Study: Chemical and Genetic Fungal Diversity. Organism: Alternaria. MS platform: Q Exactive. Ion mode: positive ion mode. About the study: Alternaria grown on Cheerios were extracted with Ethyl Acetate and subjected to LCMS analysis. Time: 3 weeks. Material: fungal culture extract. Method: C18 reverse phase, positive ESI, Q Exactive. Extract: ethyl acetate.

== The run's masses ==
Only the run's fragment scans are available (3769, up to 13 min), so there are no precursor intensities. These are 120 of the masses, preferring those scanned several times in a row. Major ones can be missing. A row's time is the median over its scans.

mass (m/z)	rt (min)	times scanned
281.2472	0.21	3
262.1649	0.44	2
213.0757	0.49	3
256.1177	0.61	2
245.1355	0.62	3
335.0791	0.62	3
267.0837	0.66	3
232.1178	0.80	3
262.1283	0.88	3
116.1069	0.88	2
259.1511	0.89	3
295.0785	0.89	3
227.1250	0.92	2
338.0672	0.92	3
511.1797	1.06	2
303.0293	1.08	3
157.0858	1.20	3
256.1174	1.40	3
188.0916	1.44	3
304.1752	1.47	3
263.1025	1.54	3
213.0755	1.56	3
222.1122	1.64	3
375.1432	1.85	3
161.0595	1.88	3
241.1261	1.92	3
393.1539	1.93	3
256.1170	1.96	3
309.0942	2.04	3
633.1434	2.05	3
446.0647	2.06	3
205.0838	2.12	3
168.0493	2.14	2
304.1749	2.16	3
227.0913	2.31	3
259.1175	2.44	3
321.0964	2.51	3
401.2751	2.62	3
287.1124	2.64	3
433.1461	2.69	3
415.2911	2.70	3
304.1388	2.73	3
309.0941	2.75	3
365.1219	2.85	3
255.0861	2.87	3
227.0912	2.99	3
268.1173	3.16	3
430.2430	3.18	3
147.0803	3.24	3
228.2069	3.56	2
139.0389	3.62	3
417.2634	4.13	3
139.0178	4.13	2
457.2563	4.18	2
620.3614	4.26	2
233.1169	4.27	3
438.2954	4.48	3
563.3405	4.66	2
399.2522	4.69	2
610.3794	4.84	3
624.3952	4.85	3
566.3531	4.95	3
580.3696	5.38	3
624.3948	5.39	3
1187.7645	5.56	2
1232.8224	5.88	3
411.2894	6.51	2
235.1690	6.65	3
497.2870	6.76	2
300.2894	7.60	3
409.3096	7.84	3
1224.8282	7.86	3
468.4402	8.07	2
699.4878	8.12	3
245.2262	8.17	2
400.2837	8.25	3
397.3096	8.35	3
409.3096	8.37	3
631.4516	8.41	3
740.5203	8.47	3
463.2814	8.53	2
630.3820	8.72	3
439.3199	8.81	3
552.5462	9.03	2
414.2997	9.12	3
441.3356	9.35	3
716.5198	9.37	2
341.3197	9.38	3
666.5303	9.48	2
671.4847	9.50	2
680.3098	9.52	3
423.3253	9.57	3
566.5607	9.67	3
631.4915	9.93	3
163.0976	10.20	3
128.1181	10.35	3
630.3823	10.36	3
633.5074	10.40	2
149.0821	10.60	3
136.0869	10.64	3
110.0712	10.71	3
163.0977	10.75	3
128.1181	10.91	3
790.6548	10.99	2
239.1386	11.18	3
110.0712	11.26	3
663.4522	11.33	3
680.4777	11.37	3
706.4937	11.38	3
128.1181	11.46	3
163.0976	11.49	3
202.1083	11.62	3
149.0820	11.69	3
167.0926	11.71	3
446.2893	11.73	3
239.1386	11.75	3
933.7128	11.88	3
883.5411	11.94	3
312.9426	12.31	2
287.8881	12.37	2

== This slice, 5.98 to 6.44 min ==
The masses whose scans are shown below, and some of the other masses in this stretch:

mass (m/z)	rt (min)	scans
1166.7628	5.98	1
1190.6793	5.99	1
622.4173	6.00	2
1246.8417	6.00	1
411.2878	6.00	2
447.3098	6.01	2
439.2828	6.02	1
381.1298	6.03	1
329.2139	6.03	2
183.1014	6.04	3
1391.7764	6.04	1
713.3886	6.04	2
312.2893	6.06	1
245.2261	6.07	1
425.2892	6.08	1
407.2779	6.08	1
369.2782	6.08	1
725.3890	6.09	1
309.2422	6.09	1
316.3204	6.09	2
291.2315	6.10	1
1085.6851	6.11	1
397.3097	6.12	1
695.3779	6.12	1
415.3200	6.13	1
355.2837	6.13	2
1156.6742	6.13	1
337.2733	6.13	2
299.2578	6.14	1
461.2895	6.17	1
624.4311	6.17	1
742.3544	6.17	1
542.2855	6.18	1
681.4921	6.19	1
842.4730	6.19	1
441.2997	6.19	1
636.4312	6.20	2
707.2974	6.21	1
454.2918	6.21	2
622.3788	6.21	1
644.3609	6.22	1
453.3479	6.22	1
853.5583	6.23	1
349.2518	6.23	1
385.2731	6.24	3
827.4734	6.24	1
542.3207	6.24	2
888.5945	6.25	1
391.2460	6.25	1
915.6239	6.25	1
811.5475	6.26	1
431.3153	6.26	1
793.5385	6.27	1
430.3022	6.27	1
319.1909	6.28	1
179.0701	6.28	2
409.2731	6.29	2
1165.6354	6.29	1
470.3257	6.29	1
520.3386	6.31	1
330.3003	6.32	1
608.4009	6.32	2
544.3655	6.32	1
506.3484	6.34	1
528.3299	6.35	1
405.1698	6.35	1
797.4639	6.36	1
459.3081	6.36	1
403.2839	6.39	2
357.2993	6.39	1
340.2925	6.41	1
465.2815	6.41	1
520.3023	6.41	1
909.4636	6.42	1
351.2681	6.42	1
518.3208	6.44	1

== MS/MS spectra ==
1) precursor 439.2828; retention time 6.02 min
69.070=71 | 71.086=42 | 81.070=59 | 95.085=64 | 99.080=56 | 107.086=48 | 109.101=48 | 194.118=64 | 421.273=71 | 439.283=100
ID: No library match. Candidate ion formulas, none certain: C23H40ClN4O2+, score 0.24. Precursor loses H2O to 421.273. Fragments with one fitting formula: 109.101 C8H13+, 107.086 C8H11+, 99.080 C6H11O+, 95.085 C7H11+, 81.070 C6H9+, 71.086 C5H11+, 69.070 C5H9+.

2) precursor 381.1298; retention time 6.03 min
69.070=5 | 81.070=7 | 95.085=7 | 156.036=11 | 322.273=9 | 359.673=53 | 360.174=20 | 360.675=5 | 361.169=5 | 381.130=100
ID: Ion formula probably C20H22NaO6+. A better scan would help confirm this.

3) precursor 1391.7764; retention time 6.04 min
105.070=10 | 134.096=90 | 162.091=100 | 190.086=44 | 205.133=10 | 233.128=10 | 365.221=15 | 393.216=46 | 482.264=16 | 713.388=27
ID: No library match. Formula: undetermined. Fragments with one fitting formula: 134.096 C9H12N+, 105.070 C8H9+.

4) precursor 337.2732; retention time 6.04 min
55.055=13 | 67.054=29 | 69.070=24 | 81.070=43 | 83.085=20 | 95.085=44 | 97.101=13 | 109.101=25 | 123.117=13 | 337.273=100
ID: Tentatively the lipid MG 18:2 (C21H38O4, [M+H-H2O]+).
Peak formulas, by exact mass: 55.055 = C4H7+ | 67.054 = C5H7+ | 69.070 = C5H9+ | 81.070 = C6H9+ | 83.085 = C6H11+ | 95.085 = C7H11+ | 97.101 = C7H13+ | 109.101 = C8H13+ | 123.117 = C9H15+ | 337.273 = precursor

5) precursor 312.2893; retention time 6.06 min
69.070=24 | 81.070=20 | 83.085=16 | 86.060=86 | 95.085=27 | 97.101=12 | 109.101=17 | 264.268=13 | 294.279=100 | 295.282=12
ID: Tentatively the lipid SPB 19:2;O2 (C19H37NO2, [M+H]+).
Peak formulas, by exact mass: 69.070 = C5H9+ | 81.070 = C6H9+ | 83.085 = C6H11+ | 86.060 = C4H8NO+ | 95.085 = C7H11+ | 97.101 = C7H13+ | 109.101 = C8H13+ | 264.268 = C18H34N+ | 294.279 = C19H36NO+

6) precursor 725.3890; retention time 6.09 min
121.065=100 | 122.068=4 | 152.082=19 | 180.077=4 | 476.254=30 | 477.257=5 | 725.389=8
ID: Ion formula probably C42H53N4O7+. Another ion of the same compound would help confirm this.
Peak formulas, by exact mass: 121.065 = C8H9O+ | 152.082 = C7H10N3O+ | 476.254 = C28H34N3O4+ | 725.389 = precursor

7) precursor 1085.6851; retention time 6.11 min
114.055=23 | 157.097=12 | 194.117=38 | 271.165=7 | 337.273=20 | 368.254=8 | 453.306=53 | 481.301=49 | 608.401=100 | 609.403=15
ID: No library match. Formula: undetermined. Fragments with one fitting formula: 157.097 C7H13N2O2+, 114.055 C5H8NO2+.

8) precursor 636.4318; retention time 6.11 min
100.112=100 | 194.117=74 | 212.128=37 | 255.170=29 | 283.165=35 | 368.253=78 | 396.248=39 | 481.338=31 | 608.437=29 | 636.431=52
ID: Ion C33H58N5O7+, likely [M+H]+ of C33H57N5O7; structure open.
Peak formulas, by exact mass: 100.112 = C6H14N+ | 194.117 = C11H16NO2+ | 212.128 = C11H18NO3+ | 255.170 = C13H23N2O3+ | 283.165 = C14H23N2O4+ | 368.253 = C19H34N3O4+ | 396.248 = C20H34N3O5+ | 481.338 = C25H45N4O5+ | 608.437 = C32H58N5O6+ | 636.431 = precursor

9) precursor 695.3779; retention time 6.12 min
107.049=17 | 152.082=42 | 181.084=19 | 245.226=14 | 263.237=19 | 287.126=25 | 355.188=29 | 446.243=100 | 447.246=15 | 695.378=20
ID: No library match. Formula: undetermined. Fragments with one fitting formula: 152.082 C7H10N3O+, 107.049 C7H7O+.

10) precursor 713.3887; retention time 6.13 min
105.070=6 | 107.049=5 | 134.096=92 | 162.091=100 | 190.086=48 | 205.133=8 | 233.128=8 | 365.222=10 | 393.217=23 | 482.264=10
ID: Ion formula probably C41H53N4O7+.
Peak formulas, by exact mass: 105.070 = C8H9+ | 107.049 = C7H7O+ | 134.096 = C9H12N+ | 162.091 = C10H12NO+ | 190.086 = C11H12NO2+ | 205.133 = C12H17N2O+ | 233.128 = C13H17N2O2+ | 365.222 = C23H29N2O2+ | 393.217 = C24H29N2O3+ | 482.264 = C27H36N3O5+

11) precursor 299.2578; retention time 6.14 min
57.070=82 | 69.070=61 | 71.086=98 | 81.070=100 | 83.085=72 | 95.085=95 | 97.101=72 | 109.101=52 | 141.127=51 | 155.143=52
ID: Ion C18H35O3+, likely [M+H]+ of C18H34O3; structure open.
Ranked candidates for C18H34O3 [M+H]+: 9-Oxooctadecanoic acid, CCCCCCCCCC(=O)CCCCCCCC(=O)O (0.46) | 10-Oxooctadecanoic acid, CCCCCCCCC(=O)CCCCCCCCC(=O)O (0.05) | FA 18:1+1O, CCCCCCCCC1OC1CCCCCCCC(=O)O (0.04) | something else (0.45)
Peak formulas, by exact mass: 57.070 = C4H9+ | 69.070 = C5H9+ | 71.086 = C5H11+ | 81.070 = C6H9+ | 83.085 = C6H11+ | 95.085 = C7H11+ | 97.101 = C7H13+ | 109.101 = C8H13+ | 141.127 = C9H17O+ | 155.143 = C10H19O+

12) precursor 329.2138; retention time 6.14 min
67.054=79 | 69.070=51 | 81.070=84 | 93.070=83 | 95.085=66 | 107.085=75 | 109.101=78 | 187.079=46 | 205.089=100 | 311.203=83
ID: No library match. Formula: undetermined. Precursor loses H2O to 311.203. Fragments with one fitting formula: 109.101 C8H13+, 107.085 C8H11+, 95.085 C7H11+, 93.070 C7H9+, 81.070 C6H9+, 69.070 C5H9+, 67.054 C5H7+.

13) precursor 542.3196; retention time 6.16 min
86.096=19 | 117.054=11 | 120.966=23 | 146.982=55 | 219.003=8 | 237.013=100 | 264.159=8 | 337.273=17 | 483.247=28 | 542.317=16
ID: Ion C26H50NNaO7P+, likely [M+Na]+ of C26H50NO7P; structure open.
Peak formulas, by exact mass: 86.096 = C5H12N+ | 117.054 = C5H9O3+ | 146.982 = C2H5NaO4P+ | 219.003 = C5H9NaO6P+ | 237.013 = C5H11NaO7P+ | 264.159 = C15H22NO3+ | 337.273 = C21H37O3+ | 483.247 = C23H41NaO7P+ | 542.317 = precursor

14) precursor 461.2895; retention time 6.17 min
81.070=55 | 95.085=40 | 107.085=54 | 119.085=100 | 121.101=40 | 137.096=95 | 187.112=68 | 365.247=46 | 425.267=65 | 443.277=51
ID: Composition C27H41O6+; not identified further.
Peak formulas, by exact mass: 81.070 = C6H9+ | 95.085 = C7H11+ | 107.085 = C8H11+ | 119.085 = C9H11+ | 137.096 = C9H13O+ | 187.112 = C13H15O+ | 365.247 = C25H33O2+ | 425.267 = C27H37O4+ | 443.277 = C27H39O5+

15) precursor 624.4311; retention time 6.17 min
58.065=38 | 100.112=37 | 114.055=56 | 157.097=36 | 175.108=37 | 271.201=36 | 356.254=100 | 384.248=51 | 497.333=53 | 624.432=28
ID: Ion C32H58N5O7+, likely [M+H]+ of C32H57N5O7; structure open.
Peak formulas, by exact mass: 58.065 = C3H8N+ | 100.112 = C6H14N+ | 114.055 = C5H8NO2+ | 157.097 = C7H13N2O2+ | 175.108 = C7H15N2O3+ | 271.201 = C14H27N2O3+ | 356.254 = C18H34N3O4+ | 384.248 = C19H34N3O5+ | 497.333 = C25H45N4O6+ | 624.432 = precursor

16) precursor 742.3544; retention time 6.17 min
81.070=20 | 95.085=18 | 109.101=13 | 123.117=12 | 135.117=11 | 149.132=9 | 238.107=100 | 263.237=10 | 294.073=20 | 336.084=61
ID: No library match. Formula: undetermined. Fragments with one fitting formula: 149.132 C11H17+, 135.117 C10H15+, 123.117 C9H15+, 109.101 C8H13+, 95.085 C7H11+, 81.070 C6H9+.

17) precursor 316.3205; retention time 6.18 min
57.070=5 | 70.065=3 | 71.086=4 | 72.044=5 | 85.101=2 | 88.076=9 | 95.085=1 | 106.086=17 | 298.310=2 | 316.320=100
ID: Composition C19H42NO2+; not identified further.
Peak formulas, by exact mass: 57.070 = C4H9+ | 71.086 = C5H11+ | 85.101 = C6H13+ | 95.085 = C7H11+ | 298.310 = C19H40NO+ | 316.320 = precursor

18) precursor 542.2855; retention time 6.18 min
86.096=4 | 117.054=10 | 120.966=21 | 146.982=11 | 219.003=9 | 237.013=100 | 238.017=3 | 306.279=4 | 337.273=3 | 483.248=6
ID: Ion formula probably C25H46NNaO8P+.
Peak formulas, by exact mass: 117.054 = C5H9O3+ | 146.982 = C2H5NaO4P+ | 219.003 = C5H9NaO6P+ | 237.013 = C5H11NaO7P+ | 483.248 = C23H41NaO7P+

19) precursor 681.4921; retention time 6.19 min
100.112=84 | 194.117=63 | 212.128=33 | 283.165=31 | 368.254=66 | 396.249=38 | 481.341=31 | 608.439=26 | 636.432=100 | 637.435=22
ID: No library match. Formula: undetermined. Fragments with one fitting formula: 100.112 C6H14N+.

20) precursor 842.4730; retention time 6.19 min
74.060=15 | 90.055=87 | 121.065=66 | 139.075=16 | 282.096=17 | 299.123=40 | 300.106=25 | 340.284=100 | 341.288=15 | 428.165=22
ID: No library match. Formula: undetermined. Fragments with one fitting formula: 139.075 C8H11O2+, 121.065 C8H9O+, 90.055 C3H8NO2+, 74.060 C3H8NO+.

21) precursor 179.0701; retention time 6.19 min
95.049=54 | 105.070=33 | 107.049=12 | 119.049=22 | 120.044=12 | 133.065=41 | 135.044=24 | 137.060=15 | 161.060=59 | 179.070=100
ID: Ion C10H11O3+, likely [M+H]+ of C10H10O3; structure open.
Peak formulas, by exact mass: 95.049 = C6H7O+ | 105.070 = C8H9+ | 107.049 = C7H7O+ | 119.049 = C8H7O+ | 133.065 = C9H9O+ | 135.044 = C8H7O2+ | 137.060 = C8H9O2+ | 161.060 = C10H9O2+ | 179.070 = precursor

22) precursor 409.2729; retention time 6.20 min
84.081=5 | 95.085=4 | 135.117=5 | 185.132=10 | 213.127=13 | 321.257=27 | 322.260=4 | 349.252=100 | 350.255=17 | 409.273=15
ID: Composition C27H37O3+; not identified further.
Peak formulas, by exact mass: 95.085 = C7H11+ | 135.117 = C10H15+ | 185.132 = C14H17+ | 213.127 = C15H17O+ | 321.257 = C24H33+ | 349.252 = C25H33O+ | 409.273 = precursor

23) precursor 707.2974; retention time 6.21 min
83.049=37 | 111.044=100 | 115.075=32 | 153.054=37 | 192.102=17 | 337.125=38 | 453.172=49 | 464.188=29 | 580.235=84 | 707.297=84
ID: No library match. Formula: undetermined. Fragments with one fitting formula: 153.054 C8H9O3+, 115.075 C6H11O2+, 111.044 C6H7O2+, 83.049 C5H7O+.

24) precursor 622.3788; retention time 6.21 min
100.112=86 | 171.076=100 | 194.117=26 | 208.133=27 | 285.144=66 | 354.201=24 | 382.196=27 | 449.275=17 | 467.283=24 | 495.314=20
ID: Ion C31H52N5O8+, likely [M+H]+ of C31H51N5O8; structure open.
Peak formulas, by exact mass: 100.112 = C6H14N+ | 171.076 = C7H11N2O3+ | 194.117 = C11H16NO2+ | 208.133 = C12H18NO2+ | 285.144 = C13H21N2O5+ | 354.201 = C17H28N3O5+ | 382.196 = C18H28N3O6+ | 449.275 = C23H37N4O5+

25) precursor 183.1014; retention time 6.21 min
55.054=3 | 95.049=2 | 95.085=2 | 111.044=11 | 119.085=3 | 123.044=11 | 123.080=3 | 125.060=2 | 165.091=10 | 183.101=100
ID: Composition C10H15O3+; not identified further.
Peak formulas, by exact mass: 55.054 = C4H7+ | 95.049 = C6H7O+ | 95.085 = C7H11+ | 111.044 = C6H7O2+ | 119.085 = C9H11+ | 123.044 = C7H7O2+ | 123.080 = C8H11O+ | 125.060 = C7H9O2+ | 165.091 = C10H13O2+ | 183.101 = precursor

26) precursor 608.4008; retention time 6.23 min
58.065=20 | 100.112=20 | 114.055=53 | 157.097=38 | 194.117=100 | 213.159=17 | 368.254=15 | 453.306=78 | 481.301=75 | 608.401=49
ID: Ion C31H54N5O7+, likely [M+H]+ of C31H53N5O7; structure open.
Ranked candidates for C31H53N5O7 [M+H]+: CCC(C)C1NC(=O)C2CCCN2C(=O)C(C(C)CC)OC(=O)CCNC(=O)C(C)N(C)C(=O)C(C(C)CC)N(C)C1=O (0.07) | CCC(C)C1N=C(O)C2CCCN2C(=O)C(CC(C)C)OC(=O)CCN=C(O)C(C)N(C)C(=O)C(C(C)CC)N(C)C1=O (0.06) | something else (0.87)
Peak formulas, by exact mass: 58.065 = C3H8N+ | 100.112 = C6H14N+ | 114.055 = C5H8NO2+ | 157.097 = C7H13N2O2+ | 194.117 = C11H16NO2+ | 213.159 = C11H21N2O2+ | 368.254 = C19H34N3O4+ | 453.306 = C23H41N4O5+ | 481.301 = C24H41N4O6+ | 608.401 = precursor

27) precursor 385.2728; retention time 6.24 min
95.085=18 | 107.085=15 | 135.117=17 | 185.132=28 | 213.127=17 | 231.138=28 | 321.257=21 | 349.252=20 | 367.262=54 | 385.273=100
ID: Composition C25H37O3+; not identified further.
Peak formulas, by exact mass: 95.085 = C7H11+ | 107.085 = C8H11+ | 135.117 = C10H15+ | 185.132 = C14H17+ | 213.127 = C15H17O+ | 231.138 = C15H19O2+ | 321.257 = C24H33+ | 349.252 = C25H33O+ | 367.262 = C25H35O2+ | 385.273 = precursor

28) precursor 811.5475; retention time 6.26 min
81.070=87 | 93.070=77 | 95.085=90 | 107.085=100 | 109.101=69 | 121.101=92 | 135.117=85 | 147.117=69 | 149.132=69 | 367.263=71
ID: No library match. Formula: undetermined. Fragments with one fitting formula: 149.132 C11H17+, 147.117 C11H15+, 135.117 C10H15+, 109.101 C8H13+, 107.085 C8H11+, 95.085 C7H11+, 93.070 C7H9+, 81.070 C6H9+.

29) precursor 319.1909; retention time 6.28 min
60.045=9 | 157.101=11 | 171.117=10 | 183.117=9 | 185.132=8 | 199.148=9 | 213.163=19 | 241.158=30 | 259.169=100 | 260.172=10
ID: Ion formula probably C19H27O4+.
Ranked candidates for C19H26O4 [M+H]+: CC(=O)OC1CCC2C3CCC4OC(=O)C=CC4C3CCC12C (0.38) | C=C1C(=O)OC2C1CCC(C)(OC(C)=O)C1(C)CCC(=C)C21C (0.08) | something else (0.54)
Peak formulas, by exact mass: 157.101 = C12H13+ | 171.117 = C13H15+ | 183.117 = C14H15+ | 185.132 = C14H17+ | 199.148 = C15H19+ | 213.163 = C16H21+ | 241.158 = C17H21O+ | 259.169 = C17H23O2+

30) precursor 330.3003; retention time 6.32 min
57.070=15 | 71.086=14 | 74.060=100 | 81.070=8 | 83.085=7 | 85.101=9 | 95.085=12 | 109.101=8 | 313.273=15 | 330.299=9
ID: Composition C19H40NO3+; not identified further.
Peak formulas, by exact mass: 57.070 = C4H9+ | 71.086 = C5H11+ | 74.060 = C3H8NO+ | 81.070 = C6H9+ | 83.085 = C6H11+ | 85.101 = C6H13+ | 95.085 = C7H11+ | 109.101 = C8H13+ | 313.273 = C19H37O3+ | 330.299 = precursor

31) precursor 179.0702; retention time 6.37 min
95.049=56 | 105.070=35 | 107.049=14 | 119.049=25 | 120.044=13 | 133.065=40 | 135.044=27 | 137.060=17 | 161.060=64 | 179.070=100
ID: Ion C10H11O3+, likely [M+H]+ of C10H10O3; structure open.
Peak formulas, by exact mass: 95.049 = C6H7O+ | 105.070 = C8H9+ | 107.049 = C7H7O+ | 119.049 = C8H7O+ | 133.065 = C9H9O+ | 135.044 = C8H7O2+ | 137.060 = C8H9O2+ | 161.060 = C10H9O2+ | 179.070 = precursor

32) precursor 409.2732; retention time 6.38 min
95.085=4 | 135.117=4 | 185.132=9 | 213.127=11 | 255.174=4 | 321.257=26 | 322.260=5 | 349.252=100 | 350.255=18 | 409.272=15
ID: Composition C27H37O3+; not identified further.
Peak formulas, by exact mass: 135.117 = C10H15+ | 185.132 = C14H17+ | 213.127 = C15H17O+ | 255.174 = C18H23O+ | 321.257 = C24H33+ | 349.252 = C25H33O+ | 409.272 = precursor

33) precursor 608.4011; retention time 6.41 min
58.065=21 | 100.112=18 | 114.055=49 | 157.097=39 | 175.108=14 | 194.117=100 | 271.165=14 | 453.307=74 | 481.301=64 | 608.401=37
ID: Ion C31H54N5O7+, likely [M+H]+ of C31H53N5O7; structure open. Likely class: Peptidomimetics.
Ranked candidates for C31H53N5O7 [M+H]+: CCC(C)C1NC(=O)C2CCCN2C(=O)C(C(C)CC)OC(=O)CCNC(=O)C(C)N(C)C(=O)C(C(C)CC)N(C)C1=O (0.07) | CCC(C)C1N=C(O)C2CCCN2C(=O)C(CC(C)C)OC(=O)CCN=C(O)C(C)N(C)C(=O)C(C(C)CC)N(C)C1=O (0.06) | something else (0.87)
Peak formulas, by exact mass: 58.065 = C3H8N+ | 100.112 = C6H14N+ | 114.055 = C5H8NO2+ | 157.097 = C7H13N2O2+ | 175.108 = C7H15N2O3+ | 194.117 = C11H16NO2+ | 271.165 = C13H23N2O4+ | 453.307 = C23H41N4O5+ | 481.301 = C24H41N4O6+ | 608.401 = precursor

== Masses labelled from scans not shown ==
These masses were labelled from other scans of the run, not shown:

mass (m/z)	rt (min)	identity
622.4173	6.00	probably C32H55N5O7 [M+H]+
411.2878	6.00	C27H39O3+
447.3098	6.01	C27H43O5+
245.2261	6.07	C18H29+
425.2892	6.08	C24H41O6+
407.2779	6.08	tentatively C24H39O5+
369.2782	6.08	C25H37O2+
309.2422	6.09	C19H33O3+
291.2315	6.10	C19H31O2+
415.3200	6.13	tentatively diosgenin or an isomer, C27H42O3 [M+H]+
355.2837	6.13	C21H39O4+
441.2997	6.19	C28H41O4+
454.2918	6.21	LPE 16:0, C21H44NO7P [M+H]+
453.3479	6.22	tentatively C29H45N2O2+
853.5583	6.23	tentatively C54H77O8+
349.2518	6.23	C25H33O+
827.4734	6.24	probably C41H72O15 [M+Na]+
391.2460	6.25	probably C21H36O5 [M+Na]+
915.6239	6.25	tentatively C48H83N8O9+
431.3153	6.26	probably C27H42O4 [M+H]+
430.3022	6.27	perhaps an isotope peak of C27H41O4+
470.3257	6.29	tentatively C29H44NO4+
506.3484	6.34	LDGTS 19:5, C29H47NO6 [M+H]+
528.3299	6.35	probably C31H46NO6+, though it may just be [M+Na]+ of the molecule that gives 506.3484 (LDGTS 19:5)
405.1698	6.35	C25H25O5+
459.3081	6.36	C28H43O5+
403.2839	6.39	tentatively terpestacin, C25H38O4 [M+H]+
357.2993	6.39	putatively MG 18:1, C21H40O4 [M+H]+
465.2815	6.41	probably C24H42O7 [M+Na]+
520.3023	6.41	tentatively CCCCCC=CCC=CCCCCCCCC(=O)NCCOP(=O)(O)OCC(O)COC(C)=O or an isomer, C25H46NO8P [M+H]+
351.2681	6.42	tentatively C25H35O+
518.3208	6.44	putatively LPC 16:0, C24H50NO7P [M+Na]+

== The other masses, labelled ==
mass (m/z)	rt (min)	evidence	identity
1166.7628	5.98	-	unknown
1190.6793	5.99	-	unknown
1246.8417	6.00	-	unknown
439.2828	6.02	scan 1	unknown
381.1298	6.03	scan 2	tentatively C20H22NaO6+
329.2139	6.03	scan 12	unknown
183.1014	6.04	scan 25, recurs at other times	C10H15O3+ (perhaps background, or a peak's tail)
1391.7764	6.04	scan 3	unknown
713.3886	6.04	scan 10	tentatively C41H53N4O7+
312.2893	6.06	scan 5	tentatively SPB 19:2;O2, C19H37NO2 [M+H]+
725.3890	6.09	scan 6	tentatively C42H53N4O7+
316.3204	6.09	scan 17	C19H42NO2+
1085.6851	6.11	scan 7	unknown
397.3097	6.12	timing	probably [M+H-H2O]+ of the molecule that gives 415.3200 (tentatively diosgenin or an isomer)
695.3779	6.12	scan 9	unknown
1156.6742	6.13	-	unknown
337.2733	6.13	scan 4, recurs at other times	tentatively MG 18:2, C21H38O4 [M+H-H2O]+ (perhaps background, or a peak's tail)
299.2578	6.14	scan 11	probably C18H34O3 [M+H]+
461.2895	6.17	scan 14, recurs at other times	C27H41O6+ (perhaps background, or a peak's tail)
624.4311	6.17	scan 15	probably C32H57N5O7 [M+H]+
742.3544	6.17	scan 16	unknown
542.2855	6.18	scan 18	tentatively C25H46NNaO8P+
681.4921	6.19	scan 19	unknown
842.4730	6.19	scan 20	unknown
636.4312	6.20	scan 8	probably C33H57N5O7 [M+H]+
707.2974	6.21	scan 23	unknown
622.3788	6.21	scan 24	probably C31H51N5O8 [M+H]+
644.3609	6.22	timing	probably [M+Na]+ of the molecule that gives 622.3788 (C31H51N5O8)
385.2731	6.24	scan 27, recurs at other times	C25H37O3+ (perhaps background, or a peak's tail)
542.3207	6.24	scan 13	probably C26H50NO7P [M+Na]+
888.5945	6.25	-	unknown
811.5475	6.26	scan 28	unknown
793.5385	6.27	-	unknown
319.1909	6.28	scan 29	tentatively C19H27O4+
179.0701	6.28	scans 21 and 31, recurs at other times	probably C10H10O3 [M+H]+ (perhaps background, or a peak's tail)
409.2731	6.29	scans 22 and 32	C27H37O3+
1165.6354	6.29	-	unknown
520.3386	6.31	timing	probably [M+H]+ of the molecule that gives 542.3207 (C26H50NO7P)
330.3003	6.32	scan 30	C19H40NO3+
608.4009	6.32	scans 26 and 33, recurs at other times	probably C31H53N5O7 [M+H]+ (perhaps background, or a peak's tail)
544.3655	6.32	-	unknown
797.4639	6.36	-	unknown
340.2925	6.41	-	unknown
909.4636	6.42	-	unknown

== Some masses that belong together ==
- At 6.13 min, 2 masses probably come from one molecule, tentatively diosgenin or an isomer (C27H42O3): 415.3200 [M+H]+ and 397.3097 [M+H-H2O]+.
- At 6.21 min, 2 masses probably come from one molecule, C31H51N5O8: 622.3788 [M+H]+ and 644.3609 [M+Na]+.
- At 6.24 min, 2 masses probably come from one molecule, C26H50NO7P: 542.3207 [M+Na]+ and 520.3386 [M+H]+.